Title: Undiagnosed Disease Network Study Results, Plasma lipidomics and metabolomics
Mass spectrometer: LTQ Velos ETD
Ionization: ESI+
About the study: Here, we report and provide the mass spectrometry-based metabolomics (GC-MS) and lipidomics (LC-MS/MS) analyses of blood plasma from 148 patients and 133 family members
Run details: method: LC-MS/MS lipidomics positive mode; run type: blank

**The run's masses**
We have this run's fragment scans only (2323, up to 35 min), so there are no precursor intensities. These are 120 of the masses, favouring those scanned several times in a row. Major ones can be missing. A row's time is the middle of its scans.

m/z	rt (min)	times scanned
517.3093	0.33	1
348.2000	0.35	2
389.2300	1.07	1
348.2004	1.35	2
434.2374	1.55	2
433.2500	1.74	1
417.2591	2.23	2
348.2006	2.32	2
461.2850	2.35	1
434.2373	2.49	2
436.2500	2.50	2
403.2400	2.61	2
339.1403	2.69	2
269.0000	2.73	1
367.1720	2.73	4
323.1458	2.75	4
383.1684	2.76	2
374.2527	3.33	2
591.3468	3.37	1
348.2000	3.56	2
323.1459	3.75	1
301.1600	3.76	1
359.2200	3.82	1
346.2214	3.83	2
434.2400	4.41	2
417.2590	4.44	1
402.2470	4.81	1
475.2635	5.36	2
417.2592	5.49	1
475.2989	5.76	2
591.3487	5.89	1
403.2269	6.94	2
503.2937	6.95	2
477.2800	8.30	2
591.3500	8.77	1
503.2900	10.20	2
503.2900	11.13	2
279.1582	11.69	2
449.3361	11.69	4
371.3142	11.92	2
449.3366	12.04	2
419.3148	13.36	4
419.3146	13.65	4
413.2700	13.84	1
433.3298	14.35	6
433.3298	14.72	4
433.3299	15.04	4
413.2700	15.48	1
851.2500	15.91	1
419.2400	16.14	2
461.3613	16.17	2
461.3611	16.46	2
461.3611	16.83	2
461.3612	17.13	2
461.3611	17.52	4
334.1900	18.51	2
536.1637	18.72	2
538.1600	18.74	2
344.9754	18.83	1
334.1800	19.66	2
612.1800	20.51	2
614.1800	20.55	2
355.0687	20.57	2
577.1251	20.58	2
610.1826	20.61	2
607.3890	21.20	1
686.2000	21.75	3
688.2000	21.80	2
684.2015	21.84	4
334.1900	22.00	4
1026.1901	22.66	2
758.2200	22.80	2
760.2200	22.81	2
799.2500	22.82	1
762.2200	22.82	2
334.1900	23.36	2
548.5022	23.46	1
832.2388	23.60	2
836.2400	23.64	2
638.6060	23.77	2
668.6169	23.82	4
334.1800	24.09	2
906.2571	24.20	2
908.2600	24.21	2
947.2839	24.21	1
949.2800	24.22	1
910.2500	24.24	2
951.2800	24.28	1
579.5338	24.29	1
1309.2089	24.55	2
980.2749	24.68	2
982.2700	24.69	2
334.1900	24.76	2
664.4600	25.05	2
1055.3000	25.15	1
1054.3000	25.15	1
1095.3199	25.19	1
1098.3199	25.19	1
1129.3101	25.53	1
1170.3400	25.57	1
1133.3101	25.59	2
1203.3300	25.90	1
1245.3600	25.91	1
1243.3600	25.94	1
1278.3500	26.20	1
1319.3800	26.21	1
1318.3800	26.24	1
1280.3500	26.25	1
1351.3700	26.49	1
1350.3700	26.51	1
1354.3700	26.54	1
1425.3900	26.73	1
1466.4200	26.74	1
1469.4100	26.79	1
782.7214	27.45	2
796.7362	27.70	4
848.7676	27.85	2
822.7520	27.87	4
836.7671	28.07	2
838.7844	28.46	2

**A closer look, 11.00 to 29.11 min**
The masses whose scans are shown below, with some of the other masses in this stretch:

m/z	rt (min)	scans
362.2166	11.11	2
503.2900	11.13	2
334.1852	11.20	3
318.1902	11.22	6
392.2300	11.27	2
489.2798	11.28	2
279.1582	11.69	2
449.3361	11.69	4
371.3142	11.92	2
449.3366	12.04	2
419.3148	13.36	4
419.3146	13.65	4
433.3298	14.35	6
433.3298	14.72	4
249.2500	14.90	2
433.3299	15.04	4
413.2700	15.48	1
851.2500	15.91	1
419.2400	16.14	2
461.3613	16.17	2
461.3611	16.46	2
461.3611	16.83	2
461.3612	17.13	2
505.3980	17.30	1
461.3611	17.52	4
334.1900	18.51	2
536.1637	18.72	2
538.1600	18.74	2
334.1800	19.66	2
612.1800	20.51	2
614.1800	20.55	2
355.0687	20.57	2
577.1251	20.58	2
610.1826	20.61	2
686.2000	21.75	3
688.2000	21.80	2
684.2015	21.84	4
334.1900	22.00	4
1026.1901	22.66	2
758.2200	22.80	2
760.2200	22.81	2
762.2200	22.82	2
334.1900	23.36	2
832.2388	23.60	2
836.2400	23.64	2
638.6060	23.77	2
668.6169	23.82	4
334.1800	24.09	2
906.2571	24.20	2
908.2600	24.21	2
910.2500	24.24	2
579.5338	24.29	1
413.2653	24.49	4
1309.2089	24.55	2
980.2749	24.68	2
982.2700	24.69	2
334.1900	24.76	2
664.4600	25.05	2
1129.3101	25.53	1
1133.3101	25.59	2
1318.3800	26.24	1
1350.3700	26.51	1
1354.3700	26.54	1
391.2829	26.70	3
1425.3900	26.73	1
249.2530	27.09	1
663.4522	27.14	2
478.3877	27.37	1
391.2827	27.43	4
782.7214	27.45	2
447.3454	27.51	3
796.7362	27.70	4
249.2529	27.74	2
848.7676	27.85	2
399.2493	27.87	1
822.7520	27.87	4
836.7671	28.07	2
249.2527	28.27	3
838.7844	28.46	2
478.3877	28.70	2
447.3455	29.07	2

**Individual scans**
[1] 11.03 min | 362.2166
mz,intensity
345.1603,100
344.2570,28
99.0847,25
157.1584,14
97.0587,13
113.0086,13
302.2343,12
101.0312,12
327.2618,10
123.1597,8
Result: Composition C17H32NO7+; not identified further. This scan alone may not settle the call. Some main peaks are unassigned, so the spectrum may be mixed.

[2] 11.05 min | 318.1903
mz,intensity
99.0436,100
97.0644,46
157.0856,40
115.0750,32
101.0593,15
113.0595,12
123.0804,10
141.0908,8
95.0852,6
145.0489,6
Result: Likely formula C15H24O6 ([M+NH4]+, ion C15H28NO6+). Confidence 0.87.
Peak formulas, by exact mass: m/z 157.0856 C8H13O3+ (loss of C7H15NO3) | m/z 145.0489 C6H9O4+ (loss of C9H19NO2) | m/z 141.0908 C8H13O2+ (loss of C7H15NO4) | m/z 123.0804 C8H11O+ (loss of C7H17NO5) | m/z 115.0750 C6H11O2+ | m/z 113.0595 C6H9O2+ | m/z 101.0593 C5H9O2+ | m/z 99.0436 C5H7O2+ | m/z 97.0644 C6H9O+ | m/z 95.0852 C7H11+
Structure candidates for C15H24O6 [M+NH4]+, most likely first: CC=COC1C(C2COC(C)(C)O2)OC2OC(C)(C)OC21, p=0.11 | other, p=0.89

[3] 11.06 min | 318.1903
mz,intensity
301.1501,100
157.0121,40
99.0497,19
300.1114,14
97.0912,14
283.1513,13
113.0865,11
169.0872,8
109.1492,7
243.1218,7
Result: Composition C15H28NO6+; not identified further. This scan alone may not settle the call.

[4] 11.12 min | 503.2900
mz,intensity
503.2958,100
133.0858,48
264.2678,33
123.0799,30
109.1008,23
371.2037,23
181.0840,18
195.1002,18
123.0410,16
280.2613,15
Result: Fragments with one fitting formula: 133.0858 C6H13O3+, 123.0799 C8H11O+, 109.1008 C8H13+.

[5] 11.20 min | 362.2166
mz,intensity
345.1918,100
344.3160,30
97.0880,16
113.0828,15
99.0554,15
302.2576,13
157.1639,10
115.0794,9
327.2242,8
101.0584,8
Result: Tentative composition C17H32NO7+. This scan alone may not settle the call.

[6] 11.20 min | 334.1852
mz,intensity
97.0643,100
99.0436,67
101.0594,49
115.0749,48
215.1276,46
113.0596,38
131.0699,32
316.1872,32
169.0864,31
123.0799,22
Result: Tentative composition C15H28NO7+. This spectrum alone may not be enough to confirm it. Confidence 0.82.
Peak formulas, by exact mass: m/z 215.1276 C11H19O4+ (loss of C4H9NO3) | m/z 169.0864 C9H13O3+ (loss of C6H15NO4) | m/z 131.0699 C6H11O3+ | m/z 123.0799 C8H11O+ | m/z 115.0749 C6H11O2+ | m/z 113.0596 C6H9O2+ | m/z 101.0594 C5H9O2+ | m/z 99.0436 C5H7O2+ | m/z 97.0643 C6H9O+

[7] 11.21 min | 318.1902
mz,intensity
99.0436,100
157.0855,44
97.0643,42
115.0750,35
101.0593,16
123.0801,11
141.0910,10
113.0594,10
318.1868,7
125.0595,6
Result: Likely formula C15H24O6 ([M+NH4]+, ion C15H28NO6+). Confidence 0.88.
Peak formulas, by exact mass: m/z 318.1868 precursor | m/z 157.0855 C8H13O3+ (loss of C7H15NO3) | m/z 141.0910 C8H13O2+ (loss of C7H15NO4) | m/z 125.0595 C7H9O2+ (loss of C8H19NO4) | m/z 123.0801 C8H11O+ (loss of C7H17NO5) | m/z 115.0750 C6H11O2+ | m/z 113.0594 C6H9O2+ | m/z 101.0593 C5H9O2+ | m/z 99.0436 C5H7O2+ | m/z 97.0643 C6H9O+
Structure candidates for C15H24O6 [M+NH4]+, most likely first: CC=COC1C(C2COC(C)(C)O2)OC2OC(C)(C)OC21, p=0.11 | other, p=0.89

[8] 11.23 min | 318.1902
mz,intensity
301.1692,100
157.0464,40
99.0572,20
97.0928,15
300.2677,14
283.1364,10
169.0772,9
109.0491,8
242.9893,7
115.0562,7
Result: Composition C15H28NO6+; not identified further. This scan alone may not settle the call. Some main peaks are unassigned, so the spectrum may be mixed.

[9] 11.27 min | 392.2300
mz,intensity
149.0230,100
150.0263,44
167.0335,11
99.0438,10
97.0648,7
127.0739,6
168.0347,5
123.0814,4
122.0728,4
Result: Fragments with one fitting formula: 99.0438 C5H7O2+, 97.0648 C6H9O+.

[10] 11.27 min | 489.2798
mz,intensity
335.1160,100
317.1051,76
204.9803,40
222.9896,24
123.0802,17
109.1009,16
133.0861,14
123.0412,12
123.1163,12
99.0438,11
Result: Tentative composition C26H42NaO7+. This scan alone may not settle the call.

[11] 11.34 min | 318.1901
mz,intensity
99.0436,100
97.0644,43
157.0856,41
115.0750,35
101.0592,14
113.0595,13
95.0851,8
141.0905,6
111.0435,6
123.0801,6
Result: Likely formula C15H24O6 ([M+NH4]+, ion C15H28NO6+). Confidence 0.87.
Peak formulas, by exact mass: m/z 157.0856 C8H13O3+ (loss of C7H15NO3) | m/z 141.0905 C8H13O2+ (loss of C7H15NO4) | m/z 123.0801 C8H11O+ (loss of C7H17NO5) | m/z 115.0750 C6H11O2+ | m/z 113.0595 C6H9O2+ | m/z 111.0435 C6H7O2+ | m/z 101.0592 C5H9O2+ | m/z 99.0436 C5H7O2+ | m/z 97.0644 C6H9O+ | m/z 95.0851 C7H11+
Structure candidates for C15H24O6 [M+NH4]+, most likely first: CC=COC1C(C2COC(C)(C)O2)OC2OC(C)(C)OC21, p=0.11 | other, p=0.89

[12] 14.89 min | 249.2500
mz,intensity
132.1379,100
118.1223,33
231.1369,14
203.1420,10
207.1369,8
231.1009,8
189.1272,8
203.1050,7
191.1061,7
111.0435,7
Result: Unassigned.

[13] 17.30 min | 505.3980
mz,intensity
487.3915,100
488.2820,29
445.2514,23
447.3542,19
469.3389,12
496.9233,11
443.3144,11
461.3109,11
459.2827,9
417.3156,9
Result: Tentative composition C30H53N2O4+. This scan alone may not settle the call.

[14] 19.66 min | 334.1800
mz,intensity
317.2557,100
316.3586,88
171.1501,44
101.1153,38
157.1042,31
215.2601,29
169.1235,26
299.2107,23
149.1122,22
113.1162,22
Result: Unknown.

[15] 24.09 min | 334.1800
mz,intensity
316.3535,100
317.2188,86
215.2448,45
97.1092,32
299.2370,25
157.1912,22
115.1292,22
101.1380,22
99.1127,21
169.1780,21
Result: Unknown.

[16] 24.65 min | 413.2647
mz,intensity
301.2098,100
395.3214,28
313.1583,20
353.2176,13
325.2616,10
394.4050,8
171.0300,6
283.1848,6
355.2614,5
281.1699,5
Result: Tentative composition C24H38NaO4+. Another ion of the same compound would help confirm this.

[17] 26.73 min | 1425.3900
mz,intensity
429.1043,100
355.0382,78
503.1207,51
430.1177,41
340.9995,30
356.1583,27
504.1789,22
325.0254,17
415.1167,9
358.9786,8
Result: Likely siloxane background ion. This scan alone may not settle the call. Confidence 0.93.

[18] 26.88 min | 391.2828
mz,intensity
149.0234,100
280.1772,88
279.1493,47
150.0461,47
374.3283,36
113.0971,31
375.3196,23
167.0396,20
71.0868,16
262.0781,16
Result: Composition C24H39O4+; not identified further. This scan alone may not settle the call.

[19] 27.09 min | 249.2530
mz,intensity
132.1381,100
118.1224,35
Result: Fragments with one fitting formula: 132.1381 C7H18NO+, 118.1224 C6H16NO+.

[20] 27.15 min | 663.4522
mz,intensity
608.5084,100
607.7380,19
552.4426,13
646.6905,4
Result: Tentative composition C42H64O4P+. This scan alone may not settle the call. Some main peaks are unassigned, so the spectrum may be mixed.

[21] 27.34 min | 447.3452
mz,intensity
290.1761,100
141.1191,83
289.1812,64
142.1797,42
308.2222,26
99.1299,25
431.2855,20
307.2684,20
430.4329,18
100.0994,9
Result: Tentative composition C28H47O4+. This scan alone may not settle the call. Some main peaks are unassigned, so the spectrum may be mixed.

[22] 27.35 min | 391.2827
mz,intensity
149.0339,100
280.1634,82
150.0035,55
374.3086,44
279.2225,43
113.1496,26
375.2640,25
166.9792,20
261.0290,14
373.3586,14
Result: Tentative composition C24H39O4+. This scan alone may not settle the call. Some main peaks are unassigned, so the spectrum may be mixed.

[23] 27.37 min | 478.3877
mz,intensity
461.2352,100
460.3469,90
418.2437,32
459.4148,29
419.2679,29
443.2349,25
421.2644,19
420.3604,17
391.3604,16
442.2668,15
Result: Tentative composition C29H52NO4+. This scan alone may not settle the call.

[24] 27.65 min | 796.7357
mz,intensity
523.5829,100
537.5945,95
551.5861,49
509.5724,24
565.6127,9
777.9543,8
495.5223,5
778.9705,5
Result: Tentative composition C49H98NO6+. This scan alone may not settle the call.

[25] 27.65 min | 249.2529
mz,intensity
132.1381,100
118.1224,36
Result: Fragments with one fitting formula: 132.1381 C7H18NO+, 118.1224 C6H16NO+.

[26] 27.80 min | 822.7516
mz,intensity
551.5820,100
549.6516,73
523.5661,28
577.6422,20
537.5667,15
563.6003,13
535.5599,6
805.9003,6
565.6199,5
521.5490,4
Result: Tentative composition C51H100NO6+. This scan alone may not settle the call.

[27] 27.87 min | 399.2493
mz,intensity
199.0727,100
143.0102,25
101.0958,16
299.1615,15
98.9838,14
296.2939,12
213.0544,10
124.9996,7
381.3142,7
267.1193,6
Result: [M+H]+ of C18H39O7P, probably Tri(butoxyethyl)phosphate, CCCCOCCOP(=O)(OCCOCCCC)OCCOCCCC. Confidence 0.89. Likely class: Organic phosphoric acids and derivatives.
Peak formulas, by exact mass: m/z 299.1615 C12H28O6P+ from *OP(=O)(OCCOCCCC)OCCOCCCC | m/z 199.0727 C6H16O5P+ | m/z 143.0102 C2H8O5P+ | m/z 124.9996 C2H6O4P+ | m/z 101.0958 C6H13O+ from *CCOCCCC | m/z 98.9838 H4O4P+
Structure candidates for C18H39O7P [M+H]+, most likely first: Tri(butoxyethyl)phosphate, CCCCOCCOP(=O)(OCCOCCCC)OCCOCCCC, p=0.89 | other, p=0.11

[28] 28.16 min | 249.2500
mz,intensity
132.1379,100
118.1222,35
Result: No confident match or formula.

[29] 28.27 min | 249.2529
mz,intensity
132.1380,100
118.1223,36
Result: Fragments with one fitting formula: 132.1380 C7H18NO+, 118.1223 C6H16NO+.

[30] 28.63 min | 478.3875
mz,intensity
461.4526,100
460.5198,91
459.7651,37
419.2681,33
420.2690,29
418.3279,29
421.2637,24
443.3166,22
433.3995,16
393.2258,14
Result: Tentative composition C29H52NO4+. This scan alone may not settle the call.

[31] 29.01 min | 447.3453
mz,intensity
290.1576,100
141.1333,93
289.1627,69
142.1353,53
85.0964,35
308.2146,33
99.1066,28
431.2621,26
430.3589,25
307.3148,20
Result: Tentative composition C28H47O4+. This scan alone may not settle the call. Some main peaks are unassigned, so the spectrum may be mixed.

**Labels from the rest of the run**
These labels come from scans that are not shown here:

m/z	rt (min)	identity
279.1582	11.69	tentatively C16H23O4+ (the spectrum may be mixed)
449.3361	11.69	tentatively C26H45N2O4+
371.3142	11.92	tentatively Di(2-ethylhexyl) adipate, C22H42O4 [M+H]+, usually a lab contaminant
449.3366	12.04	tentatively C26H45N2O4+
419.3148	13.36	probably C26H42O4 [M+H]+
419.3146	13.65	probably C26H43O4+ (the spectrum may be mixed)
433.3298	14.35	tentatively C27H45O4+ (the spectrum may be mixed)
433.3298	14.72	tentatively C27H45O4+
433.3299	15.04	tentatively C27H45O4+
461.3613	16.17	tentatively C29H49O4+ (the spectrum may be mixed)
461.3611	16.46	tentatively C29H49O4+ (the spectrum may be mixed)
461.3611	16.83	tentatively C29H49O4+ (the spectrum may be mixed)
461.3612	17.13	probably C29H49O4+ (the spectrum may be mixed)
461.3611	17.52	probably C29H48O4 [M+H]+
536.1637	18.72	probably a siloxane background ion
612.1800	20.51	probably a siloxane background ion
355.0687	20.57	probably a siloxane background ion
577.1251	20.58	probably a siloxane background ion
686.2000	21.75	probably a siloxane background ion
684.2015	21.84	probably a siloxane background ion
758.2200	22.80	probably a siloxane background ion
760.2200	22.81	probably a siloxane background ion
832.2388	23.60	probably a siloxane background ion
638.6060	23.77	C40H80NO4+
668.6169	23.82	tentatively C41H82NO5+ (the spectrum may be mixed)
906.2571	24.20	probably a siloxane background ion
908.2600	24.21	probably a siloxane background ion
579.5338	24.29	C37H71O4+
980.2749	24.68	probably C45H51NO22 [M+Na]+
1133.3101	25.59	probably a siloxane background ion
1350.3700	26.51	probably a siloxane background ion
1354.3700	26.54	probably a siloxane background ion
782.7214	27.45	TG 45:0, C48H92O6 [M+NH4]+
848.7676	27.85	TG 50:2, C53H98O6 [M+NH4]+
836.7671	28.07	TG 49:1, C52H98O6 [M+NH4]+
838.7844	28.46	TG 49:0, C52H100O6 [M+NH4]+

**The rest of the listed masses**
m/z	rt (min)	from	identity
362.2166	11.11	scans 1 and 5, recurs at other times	probably C17H32NO7+ (the spectrum may be mixed) (perhaps background, or a peak's tail)
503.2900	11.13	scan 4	unknown
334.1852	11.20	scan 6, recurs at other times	tentatively C15H28NO7+ (perhaps background, or a peak's tail)
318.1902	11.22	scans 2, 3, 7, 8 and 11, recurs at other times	probably C15H24O6 [M+NH4]+ (perhaps background, or a peak's tail)
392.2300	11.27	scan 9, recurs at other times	unknown (perhaps background, or a peak's tail)
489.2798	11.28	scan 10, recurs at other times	tentatively C26H42NaO7+ (perhaps background, or a peak's tail)
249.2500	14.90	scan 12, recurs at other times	unknown (perhaps background, or a peak's tail)
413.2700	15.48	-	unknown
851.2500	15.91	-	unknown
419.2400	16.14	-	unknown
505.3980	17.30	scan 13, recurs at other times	tentatively C30H53N2O4+ (perhaps background, or a peak's tail)
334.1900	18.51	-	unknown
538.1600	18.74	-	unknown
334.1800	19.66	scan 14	unknown
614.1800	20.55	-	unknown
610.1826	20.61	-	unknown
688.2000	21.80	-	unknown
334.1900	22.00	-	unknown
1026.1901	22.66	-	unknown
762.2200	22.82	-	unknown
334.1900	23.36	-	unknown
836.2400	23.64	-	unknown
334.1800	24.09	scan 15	unknown
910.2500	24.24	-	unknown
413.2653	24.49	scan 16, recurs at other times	tentatively C24H38NaO4+ (perhaps background, or a peak's tail)
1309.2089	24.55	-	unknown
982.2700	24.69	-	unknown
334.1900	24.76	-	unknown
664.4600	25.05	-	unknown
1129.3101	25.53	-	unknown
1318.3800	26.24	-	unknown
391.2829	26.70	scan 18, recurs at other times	probably C24H39O4+ (perhaps background, or a peak's tail)
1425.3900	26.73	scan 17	probably a siloxane background ion
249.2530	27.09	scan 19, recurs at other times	unknown (perhaps background, or a peak's tail)
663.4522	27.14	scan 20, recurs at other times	tentatively C42H64O4P+ (the spectrum may be mixed) (perhaps background, or a peak's tail)
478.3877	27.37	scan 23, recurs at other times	tentatively C29H52NO4+ (perhaps background, or a peak's tail)
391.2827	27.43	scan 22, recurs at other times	tentatively C24H39O4+ (the spectrum may be mixed) (perhaps background, or a peak's tail)
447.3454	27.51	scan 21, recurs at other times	tentatively C28H47O4+ (the spectrum may be mixed) (perhaps background, or a peak's tail)
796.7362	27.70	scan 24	tentatively C49H98NO6+
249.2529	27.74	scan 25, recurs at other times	unknown (perhaps background, or a peak's tail)
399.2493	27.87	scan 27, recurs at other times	likely Tri(butoxyethyl)phosphate, C18H39O7P [M+H]+, usually a lab contaminant (perhaps background, or a peak's tail)
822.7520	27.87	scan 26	tentatively C51H100NO6+
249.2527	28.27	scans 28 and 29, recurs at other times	unknown (perhaps background, or a peak's tail)
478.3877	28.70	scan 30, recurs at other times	tentatively C29H52NO4+ (perhaps background, or a peak's tail)
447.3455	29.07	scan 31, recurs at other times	tentatively C28H47O4+ (the spectrum may be mixed) (perhaps background, or a peak's tail)